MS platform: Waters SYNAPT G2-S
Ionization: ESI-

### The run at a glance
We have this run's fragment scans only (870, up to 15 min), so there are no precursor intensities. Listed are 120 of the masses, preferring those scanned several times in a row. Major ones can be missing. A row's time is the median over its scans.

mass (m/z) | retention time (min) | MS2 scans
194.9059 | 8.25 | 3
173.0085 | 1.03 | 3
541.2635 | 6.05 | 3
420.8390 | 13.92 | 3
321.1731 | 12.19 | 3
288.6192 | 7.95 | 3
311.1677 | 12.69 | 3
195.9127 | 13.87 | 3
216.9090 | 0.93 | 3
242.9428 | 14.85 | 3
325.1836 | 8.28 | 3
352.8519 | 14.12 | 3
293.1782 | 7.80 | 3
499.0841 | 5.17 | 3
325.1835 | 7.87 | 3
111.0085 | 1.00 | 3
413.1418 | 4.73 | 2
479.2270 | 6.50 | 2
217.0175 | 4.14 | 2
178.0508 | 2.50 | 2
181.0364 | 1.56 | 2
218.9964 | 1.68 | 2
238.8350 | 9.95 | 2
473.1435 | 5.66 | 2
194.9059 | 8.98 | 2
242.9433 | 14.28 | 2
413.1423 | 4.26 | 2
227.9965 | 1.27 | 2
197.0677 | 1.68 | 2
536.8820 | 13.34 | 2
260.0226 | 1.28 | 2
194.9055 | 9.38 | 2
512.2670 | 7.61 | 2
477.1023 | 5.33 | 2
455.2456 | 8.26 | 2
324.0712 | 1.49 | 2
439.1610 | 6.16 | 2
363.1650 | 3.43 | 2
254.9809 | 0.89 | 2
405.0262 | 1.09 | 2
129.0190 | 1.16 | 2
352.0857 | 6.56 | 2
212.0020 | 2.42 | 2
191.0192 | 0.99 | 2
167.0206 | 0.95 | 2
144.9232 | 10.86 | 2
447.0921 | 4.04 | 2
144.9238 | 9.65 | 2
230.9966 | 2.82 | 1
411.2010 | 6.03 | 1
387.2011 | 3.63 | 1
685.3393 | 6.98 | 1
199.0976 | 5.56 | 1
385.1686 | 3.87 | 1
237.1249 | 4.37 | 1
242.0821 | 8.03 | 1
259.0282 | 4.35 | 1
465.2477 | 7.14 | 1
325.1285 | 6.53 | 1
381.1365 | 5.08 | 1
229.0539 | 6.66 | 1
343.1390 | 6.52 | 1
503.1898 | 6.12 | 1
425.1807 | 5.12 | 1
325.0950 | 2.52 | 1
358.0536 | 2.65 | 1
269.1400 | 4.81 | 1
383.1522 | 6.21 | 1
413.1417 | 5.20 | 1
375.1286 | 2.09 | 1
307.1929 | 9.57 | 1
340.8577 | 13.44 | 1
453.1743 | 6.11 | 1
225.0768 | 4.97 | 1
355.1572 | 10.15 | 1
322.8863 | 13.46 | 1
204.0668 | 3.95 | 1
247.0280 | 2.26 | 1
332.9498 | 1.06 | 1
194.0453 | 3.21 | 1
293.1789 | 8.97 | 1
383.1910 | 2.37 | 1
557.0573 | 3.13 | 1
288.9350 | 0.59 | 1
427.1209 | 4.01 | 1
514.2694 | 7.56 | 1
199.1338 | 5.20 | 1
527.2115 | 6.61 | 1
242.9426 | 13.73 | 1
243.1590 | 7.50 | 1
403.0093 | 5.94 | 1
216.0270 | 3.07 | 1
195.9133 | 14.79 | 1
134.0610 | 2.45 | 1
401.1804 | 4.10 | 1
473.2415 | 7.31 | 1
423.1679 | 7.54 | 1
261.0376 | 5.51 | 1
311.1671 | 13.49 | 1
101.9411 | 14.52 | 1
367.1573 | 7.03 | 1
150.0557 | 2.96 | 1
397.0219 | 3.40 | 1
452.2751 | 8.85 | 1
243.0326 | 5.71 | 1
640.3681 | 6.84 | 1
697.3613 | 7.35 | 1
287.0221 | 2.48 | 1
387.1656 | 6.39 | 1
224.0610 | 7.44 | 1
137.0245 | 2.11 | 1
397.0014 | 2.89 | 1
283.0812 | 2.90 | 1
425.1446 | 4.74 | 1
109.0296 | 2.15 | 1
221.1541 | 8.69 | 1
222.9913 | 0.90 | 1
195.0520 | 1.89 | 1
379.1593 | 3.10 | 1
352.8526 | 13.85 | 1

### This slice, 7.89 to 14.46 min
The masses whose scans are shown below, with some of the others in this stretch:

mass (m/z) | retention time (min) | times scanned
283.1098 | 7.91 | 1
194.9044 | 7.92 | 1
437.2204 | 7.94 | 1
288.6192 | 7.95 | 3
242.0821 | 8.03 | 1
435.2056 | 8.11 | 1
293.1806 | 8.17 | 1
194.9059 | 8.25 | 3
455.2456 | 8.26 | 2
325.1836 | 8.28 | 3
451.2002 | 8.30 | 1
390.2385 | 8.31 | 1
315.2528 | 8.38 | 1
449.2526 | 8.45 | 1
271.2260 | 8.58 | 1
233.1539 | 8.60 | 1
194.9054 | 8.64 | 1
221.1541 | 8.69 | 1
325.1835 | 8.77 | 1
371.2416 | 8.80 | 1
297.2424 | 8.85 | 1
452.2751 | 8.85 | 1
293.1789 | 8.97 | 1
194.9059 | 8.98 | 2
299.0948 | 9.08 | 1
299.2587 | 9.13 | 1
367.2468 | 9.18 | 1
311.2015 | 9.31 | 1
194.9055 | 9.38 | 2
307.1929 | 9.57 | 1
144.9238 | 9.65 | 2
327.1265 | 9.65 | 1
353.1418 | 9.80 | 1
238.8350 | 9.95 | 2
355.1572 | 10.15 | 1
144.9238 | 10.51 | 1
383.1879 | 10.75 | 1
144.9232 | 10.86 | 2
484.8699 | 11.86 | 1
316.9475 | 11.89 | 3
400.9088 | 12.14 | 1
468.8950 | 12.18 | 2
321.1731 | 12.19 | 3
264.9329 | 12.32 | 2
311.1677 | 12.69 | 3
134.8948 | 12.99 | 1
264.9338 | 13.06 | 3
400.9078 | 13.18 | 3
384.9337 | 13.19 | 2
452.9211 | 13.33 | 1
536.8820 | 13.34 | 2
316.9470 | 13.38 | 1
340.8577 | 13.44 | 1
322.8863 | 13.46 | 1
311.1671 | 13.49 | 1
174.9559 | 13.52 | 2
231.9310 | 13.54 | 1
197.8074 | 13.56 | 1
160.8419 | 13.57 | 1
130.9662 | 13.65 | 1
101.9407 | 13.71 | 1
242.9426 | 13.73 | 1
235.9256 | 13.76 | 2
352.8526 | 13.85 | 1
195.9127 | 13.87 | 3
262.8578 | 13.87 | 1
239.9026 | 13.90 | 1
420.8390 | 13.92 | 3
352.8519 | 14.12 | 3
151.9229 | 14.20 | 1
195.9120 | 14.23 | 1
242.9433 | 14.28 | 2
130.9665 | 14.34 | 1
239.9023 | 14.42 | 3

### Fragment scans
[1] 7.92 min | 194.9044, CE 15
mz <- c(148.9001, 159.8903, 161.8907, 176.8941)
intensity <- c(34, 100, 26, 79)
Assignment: Likely inorganic or metal-containing ion. This scan alone may not settle the call. Confidence 0.78. The spectrum may be mixed.

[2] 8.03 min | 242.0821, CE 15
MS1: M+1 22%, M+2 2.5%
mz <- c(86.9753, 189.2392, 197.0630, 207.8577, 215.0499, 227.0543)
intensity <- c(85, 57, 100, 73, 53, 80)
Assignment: Composition C14H12NO3-; not identified further. This scan alone may not settle the call. Much of the strong signal is not assigned to this ion.

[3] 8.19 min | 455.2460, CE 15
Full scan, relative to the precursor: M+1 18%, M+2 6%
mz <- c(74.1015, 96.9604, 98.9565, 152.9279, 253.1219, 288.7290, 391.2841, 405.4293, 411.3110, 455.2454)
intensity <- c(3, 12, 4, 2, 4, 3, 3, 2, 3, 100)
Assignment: Composition C24H39O6S-; not identified further. This scan alone may not settle the call.

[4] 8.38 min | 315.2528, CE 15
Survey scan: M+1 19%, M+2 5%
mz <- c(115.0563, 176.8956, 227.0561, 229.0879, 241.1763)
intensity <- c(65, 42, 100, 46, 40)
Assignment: Composition C18H35O4-; not identified further. This scan alone may not settle the call. Much of the strong signal is not assigned to this ion.

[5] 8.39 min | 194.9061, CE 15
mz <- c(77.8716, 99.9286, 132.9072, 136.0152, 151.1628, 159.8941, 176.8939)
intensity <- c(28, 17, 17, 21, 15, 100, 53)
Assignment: Likely inorganic or metal-containing ion. This scan alone may not settle the call. Confidence 0.78. The spectrum may be mixed.

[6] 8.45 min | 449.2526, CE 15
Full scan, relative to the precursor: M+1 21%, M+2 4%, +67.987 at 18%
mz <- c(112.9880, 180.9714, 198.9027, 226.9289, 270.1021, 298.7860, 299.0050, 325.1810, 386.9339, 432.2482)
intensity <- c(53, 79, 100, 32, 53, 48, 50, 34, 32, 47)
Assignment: Ion formula probably C25H37O7-. This scan alone may not settle the call. Much of the strong signal is not assigned to this ion.

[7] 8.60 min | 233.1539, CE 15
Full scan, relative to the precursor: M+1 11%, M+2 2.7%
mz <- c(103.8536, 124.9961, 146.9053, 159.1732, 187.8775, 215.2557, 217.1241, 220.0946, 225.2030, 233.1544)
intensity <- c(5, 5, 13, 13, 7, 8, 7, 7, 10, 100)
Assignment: Ion formula probably C15H21O2-. This scan alone may not settle the call.

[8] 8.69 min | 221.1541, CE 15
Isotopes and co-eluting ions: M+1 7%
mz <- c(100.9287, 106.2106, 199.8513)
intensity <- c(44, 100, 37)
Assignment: Ion formula probably C14H21O2-. This scan alone may not settle the call. Much of the strong signal is not assigned to this ion.

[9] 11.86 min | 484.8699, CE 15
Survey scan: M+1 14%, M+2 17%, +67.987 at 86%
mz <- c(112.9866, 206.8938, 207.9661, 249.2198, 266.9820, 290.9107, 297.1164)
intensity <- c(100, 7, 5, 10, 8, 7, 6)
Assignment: Likely inorganic or metal-containing ion. This scan alone may not settle the call. Confidence 0.78.

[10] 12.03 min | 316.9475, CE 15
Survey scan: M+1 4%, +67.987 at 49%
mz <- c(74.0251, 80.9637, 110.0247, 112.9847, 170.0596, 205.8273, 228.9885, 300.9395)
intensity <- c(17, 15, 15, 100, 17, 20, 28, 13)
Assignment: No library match. No confident formula.

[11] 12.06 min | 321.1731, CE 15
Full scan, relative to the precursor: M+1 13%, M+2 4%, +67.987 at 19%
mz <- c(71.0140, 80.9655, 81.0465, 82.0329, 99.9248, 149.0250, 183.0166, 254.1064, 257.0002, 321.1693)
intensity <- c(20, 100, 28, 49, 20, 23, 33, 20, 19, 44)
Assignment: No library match. No confident formula.

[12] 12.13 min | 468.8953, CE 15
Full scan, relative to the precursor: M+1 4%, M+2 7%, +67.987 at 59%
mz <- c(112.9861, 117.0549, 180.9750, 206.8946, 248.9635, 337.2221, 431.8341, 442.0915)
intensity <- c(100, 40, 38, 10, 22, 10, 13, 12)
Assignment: Likely salt cluster ion: C7H3O10F6Na3K-. Confidence 0.67.

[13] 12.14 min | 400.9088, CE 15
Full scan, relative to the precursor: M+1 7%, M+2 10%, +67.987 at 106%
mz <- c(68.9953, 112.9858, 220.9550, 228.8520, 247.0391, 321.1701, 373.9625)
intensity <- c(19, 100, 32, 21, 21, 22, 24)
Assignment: Likely salt cluster ion: C6H6O12Na4K-. This scan alone may not settle the call. Confidence 0.94.

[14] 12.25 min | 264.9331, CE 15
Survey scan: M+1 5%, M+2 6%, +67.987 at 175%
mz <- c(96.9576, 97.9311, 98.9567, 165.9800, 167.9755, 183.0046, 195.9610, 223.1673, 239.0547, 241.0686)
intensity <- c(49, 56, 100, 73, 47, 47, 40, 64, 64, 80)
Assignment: Likely inorganic or metal-containing ion. This scan alone may not settle the call. Confidence 0.78.

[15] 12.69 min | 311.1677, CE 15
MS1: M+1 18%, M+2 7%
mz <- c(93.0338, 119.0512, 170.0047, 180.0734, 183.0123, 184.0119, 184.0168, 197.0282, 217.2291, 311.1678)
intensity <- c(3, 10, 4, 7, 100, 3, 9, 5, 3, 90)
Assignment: Likely formula C17H28O3S ([M-H]-, ion C17H27O3S-). Confidence 0.92. Class: Benzene and substituted derivatives. This scan alone may not settle the call.
Candidates for C17H28O3S [M-H]-, with the chance of each: 4-undecylbenzenesulfonic acid, CCCCCCCCCCCc1ccc(S(=O)(=O)O)cc1: 35% | 4-undecan-3-ylbenzenesulfonic acid, CCCCCCCCC(CC)c1ccc(S(=O)(=O)O)cc1: 3% | something else: 62%
Fragment ions: 311.1678 = C17H27O3S- (precursor) | 197.0282 = C9H9O3S- | 183.0123 = C8H7O3S- | 119.0512 = C8H7O-

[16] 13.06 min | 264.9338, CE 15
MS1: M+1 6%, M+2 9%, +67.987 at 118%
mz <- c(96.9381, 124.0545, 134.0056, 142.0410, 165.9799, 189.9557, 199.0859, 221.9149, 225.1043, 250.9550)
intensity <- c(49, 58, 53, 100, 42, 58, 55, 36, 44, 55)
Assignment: Likely inorganic or metal-containing ion. This scan alone may not settle the call. Confidence 0.78.

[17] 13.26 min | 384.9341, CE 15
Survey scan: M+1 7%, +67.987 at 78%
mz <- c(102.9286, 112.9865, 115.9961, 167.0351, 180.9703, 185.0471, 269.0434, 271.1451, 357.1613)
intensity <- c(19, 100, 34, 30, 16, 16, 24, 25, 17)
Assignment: Likely inorganic or metal-containing ion. This scan alone may not settle the call. Confidence 0.78.

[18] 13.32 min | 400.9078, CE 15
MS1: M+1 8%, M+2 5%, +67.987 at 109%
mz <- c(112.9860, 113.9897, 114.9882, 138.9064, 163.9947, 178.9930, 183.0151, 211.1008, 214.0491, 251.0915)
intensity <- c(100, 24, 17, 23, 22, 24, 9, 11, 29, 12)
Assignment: Likely inorganic or metal-containing ion. This scan alone may not settle the call. Confidence 0.78.

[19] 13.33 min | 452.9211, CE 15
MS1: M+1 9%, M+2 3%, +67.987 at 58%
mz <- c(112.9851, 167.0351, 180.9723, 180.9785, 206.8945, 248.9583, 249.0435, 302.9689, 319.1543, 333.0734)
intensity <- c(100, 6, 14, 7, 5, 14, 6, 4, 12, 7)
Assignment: Likely salt cluster ion: C7H7O14Na6-. Confidence 0.91.

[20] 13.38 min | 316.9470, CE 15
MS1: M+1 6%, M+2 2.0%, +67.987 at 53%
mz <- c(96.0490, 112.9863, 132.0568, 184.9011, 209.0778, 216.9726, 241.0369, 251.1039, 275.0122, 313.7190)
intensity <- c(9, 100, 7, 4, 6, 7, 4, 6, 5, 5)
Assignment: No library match. Tentative formulas, best first: C10H6ClN2O4S2-, score 0.09.

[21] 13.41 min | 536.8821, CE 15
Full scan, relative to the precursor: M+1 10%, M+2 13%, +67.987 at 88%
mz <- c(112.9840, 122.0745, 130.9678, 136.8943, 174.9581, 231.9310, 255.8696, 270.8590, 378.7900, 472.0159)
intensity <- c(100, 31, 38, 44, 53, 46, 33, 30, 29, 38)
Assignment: Likely inorganic or metal-containing ion. This scan alone may not settle the call. Confidence 0.78.

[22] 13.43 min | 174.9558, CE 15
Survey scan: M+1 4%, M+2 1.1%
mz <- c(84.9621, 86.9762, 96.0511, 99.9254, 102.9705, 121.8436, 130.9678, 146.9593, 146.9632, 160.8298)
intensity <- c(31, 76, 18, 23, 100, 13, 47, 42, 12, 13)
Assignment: Likely calcium adduct ion: CaC4H2NO3Na-. Confidence 0.55.

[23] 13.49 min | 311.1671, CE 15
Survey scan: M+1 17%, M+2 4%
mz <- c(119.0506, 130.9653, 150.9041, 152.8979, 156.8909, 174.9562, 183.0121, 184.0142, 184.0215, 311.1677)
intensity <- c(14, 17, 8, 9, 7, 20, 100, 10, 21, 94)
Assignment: Ion formula probably C17H27O3S-. Confidence 0.54.
Candidates for C17H28O3S [M-H]-, with the chance of each: 4-undecylbenzenesulfonic acid, CCCCCCCCCCCc1ccc(S(=O)(=O)O)cc1: 13% | something else: 87%
Fragment ions: 311.1677 = C17H27O3S- (precursor) | 183.0121 = C8H7O3S- | 119.0506 = C8H7O-

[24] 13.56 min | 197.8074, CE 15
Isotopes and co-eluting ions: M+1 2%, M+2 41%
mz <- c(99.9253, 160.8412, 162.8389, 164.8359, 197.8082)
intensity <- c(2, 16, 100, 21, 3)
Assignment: Likely inorganic or metal-containing ion. Confidence 0.80.

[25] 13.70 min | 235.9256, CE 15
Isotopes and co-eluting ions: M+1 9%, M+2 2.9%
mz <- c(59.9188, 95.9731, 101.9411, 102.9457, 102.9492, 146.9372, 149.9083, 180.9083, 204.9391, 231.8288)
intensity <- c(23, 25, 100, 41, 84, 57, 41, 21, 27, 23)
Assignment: Likely inorganic or metal-containing ion. This scan alone may not settle the call. Confidence 0.78.

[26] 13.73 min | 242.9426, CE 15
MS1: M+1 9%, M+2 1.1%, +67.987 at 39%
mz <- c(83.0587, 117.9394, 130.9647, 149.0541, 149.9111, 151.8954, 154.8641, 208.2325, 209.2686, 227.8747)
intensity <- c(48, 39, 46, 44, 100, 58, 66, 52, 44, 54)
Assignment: Likely inorganic or metal-containing ion. This scan alone may not settle the call. Confidence 0.78.

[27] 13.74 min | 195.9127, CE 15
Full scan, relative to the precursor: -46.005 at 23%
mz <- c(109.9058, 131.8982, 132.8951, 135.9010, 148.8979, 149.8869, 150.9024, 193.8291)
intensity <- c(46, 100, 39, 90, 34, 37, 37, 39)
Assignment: Composition C5HCl3NO-; not identified further. This scan alone may not settle the call. Much of the strong signal is not assigned to this ion.

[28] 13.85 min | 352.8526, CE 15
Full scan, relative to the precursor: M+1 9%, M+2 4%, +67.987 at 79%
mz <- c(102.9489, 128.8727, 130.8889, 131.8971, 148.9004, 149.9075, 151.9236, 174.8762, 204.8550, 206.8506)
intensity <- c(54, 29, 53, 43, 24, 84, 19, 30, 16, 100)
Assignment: Likely inorganic or metal-containing ion. This scan alone may not settle the call. Confidence 0.78.

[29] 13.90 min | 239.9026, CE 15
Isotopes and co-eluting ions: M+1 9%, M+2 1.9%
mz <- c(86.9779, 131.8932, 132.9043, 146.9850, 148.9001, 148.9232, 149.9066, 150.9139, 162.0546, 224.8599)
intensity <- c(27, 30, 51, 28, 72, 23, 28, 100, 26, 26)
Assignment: Likely inorganic or metal-containing ion. This scan alone may not settle the call. Confidence 0.78.

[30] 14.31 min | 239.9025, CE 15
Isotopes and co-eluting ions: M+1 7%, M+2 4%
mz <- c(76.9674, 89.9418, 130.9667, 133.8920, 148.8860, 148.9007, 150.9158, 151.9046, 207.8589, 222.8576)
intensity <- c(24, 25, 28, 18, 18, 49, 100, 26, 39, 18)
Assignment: Likely inorganic or metal-containing ion. This scan alone may not settle the call. Confidence 0.78.

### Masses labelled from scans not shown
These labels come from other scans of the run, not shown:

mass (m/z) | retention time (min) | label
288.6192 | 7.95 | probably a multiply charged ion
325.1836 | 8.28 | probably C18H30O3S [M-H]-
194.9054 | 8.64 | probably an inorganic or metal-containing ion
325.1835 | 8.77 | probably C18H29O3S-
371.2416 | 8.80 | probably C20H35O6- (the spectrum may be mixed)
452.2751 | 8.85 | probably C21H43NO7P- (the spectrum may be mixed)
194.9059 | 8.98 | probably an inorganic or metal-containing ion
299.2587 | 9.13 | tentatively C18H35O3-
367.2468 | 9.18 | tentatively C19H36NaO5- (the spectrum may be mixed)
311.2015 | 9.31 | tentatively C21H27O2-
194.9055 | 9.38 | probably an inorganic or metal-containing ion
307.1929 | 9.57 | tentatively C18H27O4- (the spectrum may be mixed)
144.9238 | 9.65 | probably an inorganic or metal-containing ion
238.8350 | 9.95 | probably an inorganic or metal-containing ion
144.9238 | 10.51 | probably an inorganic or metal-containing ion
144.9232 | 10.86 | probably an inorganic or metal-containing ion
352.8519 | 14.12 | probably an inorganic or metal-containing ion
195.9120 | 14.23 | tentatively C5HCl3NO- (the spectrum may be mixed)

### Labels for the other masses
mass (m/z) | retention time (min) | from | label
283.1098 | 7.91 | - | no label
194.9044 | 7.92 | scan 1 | probably an inorganic or metal-containing ion
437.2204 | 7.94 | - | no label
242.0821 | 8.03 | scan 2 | probably C14H12NO3- (the spectrum may be mixed)
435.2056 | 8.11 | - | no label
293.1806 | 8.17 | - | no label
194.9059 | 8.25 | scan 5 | probably an inorganic or metal-containing ion
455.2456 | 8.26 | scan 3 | probably C24H39O6S-
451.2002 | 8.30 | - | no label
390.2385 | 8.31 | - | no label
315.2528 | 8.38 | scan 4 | probably C18H35O4- (the spectrum may be mixed)
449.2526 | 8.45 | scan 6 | tentatively C25H37O7- (the spectrum may be mixed)
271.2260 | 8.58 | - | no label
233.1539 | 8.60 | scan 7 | tentatively C15H21O2-
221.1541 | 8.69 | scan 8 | tentatively C14H21O2- (the spectrum may be mixed)
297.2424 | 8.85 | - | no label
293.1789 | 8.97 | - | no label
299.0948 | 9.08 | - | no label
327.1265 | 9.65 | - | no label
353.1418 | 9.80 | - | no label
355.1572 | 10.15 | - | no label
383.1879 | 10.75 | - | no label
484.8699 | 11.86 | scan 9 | probably an inorganic or metal-containing ion
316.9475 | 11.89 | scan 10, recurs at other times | no label (perhaps background, or a peak's tail)
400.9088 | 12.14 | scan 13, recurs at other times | probably a salt cluster ion (perhaps background, or a peak's tail)
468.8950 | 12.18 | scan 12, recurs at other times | probably a salt cluster ion (perhaps background, or a peak's tail)
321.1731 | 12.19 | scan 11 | no label
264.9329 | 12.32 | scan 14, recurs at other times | probably an inorganic or metal-containing ion (perhaps background, or a peak's tail)
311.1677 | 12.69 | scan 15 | probably C17H28O3S [M-H]-
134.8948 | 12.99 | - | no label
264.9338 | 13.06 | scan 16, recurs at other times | probably an inorganic or metal-containing ion (perhaps background, or a peak's tail)
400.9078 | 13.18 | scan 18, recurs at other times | probably an inorganic or metal-containing ion (perhaps background, or a peak's tail)
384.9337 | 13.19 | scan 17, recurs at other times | probably an inorganic or metal-containing ion (perhaps background, or a peak's tail)
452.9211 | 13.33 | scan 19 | probably a salt cluster ion
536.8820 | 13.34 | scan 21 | probably an inorganic or metal-containing ion
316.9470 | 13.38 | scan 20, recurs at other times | no label (perhaps background, or a peak's tail)
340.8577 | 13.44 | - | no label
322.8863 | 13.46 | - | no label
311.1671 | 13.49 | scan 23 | tentatively C17H27O3S-
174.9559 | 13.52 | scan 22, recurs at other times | probably a calcium adduct ion (perhaps background, or a peak's tail)
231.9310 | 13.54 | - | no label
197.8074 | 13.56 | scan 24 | probably an inorganic or metal-containing ion
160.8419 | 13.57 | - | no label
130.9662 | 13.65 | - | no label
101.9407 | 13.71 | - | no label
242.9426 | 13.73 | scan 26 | probably an inorganic or metal-containing ion
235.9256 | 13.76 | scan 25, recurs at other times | probably an inorganic or metal-containing ion (perhaps background, or a peak's tail)
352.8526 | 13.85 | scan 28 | probably an inorganic or metal-containing ion
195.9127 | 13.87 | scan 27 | probably C5HCl3NO- (the spectrum may be mixed)
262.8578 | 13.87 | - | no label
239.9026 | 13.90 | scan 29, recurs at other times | probably an inorganic or metal-containing ion (perhaps background, or a peak's tail)
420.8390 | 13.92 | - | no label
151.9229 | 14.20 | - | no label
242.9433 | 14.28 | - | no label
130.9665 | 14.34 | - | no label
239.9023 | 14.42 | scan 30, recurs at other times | probably an inorganic or metal-containing ion (perhaps background, or a peak's tail)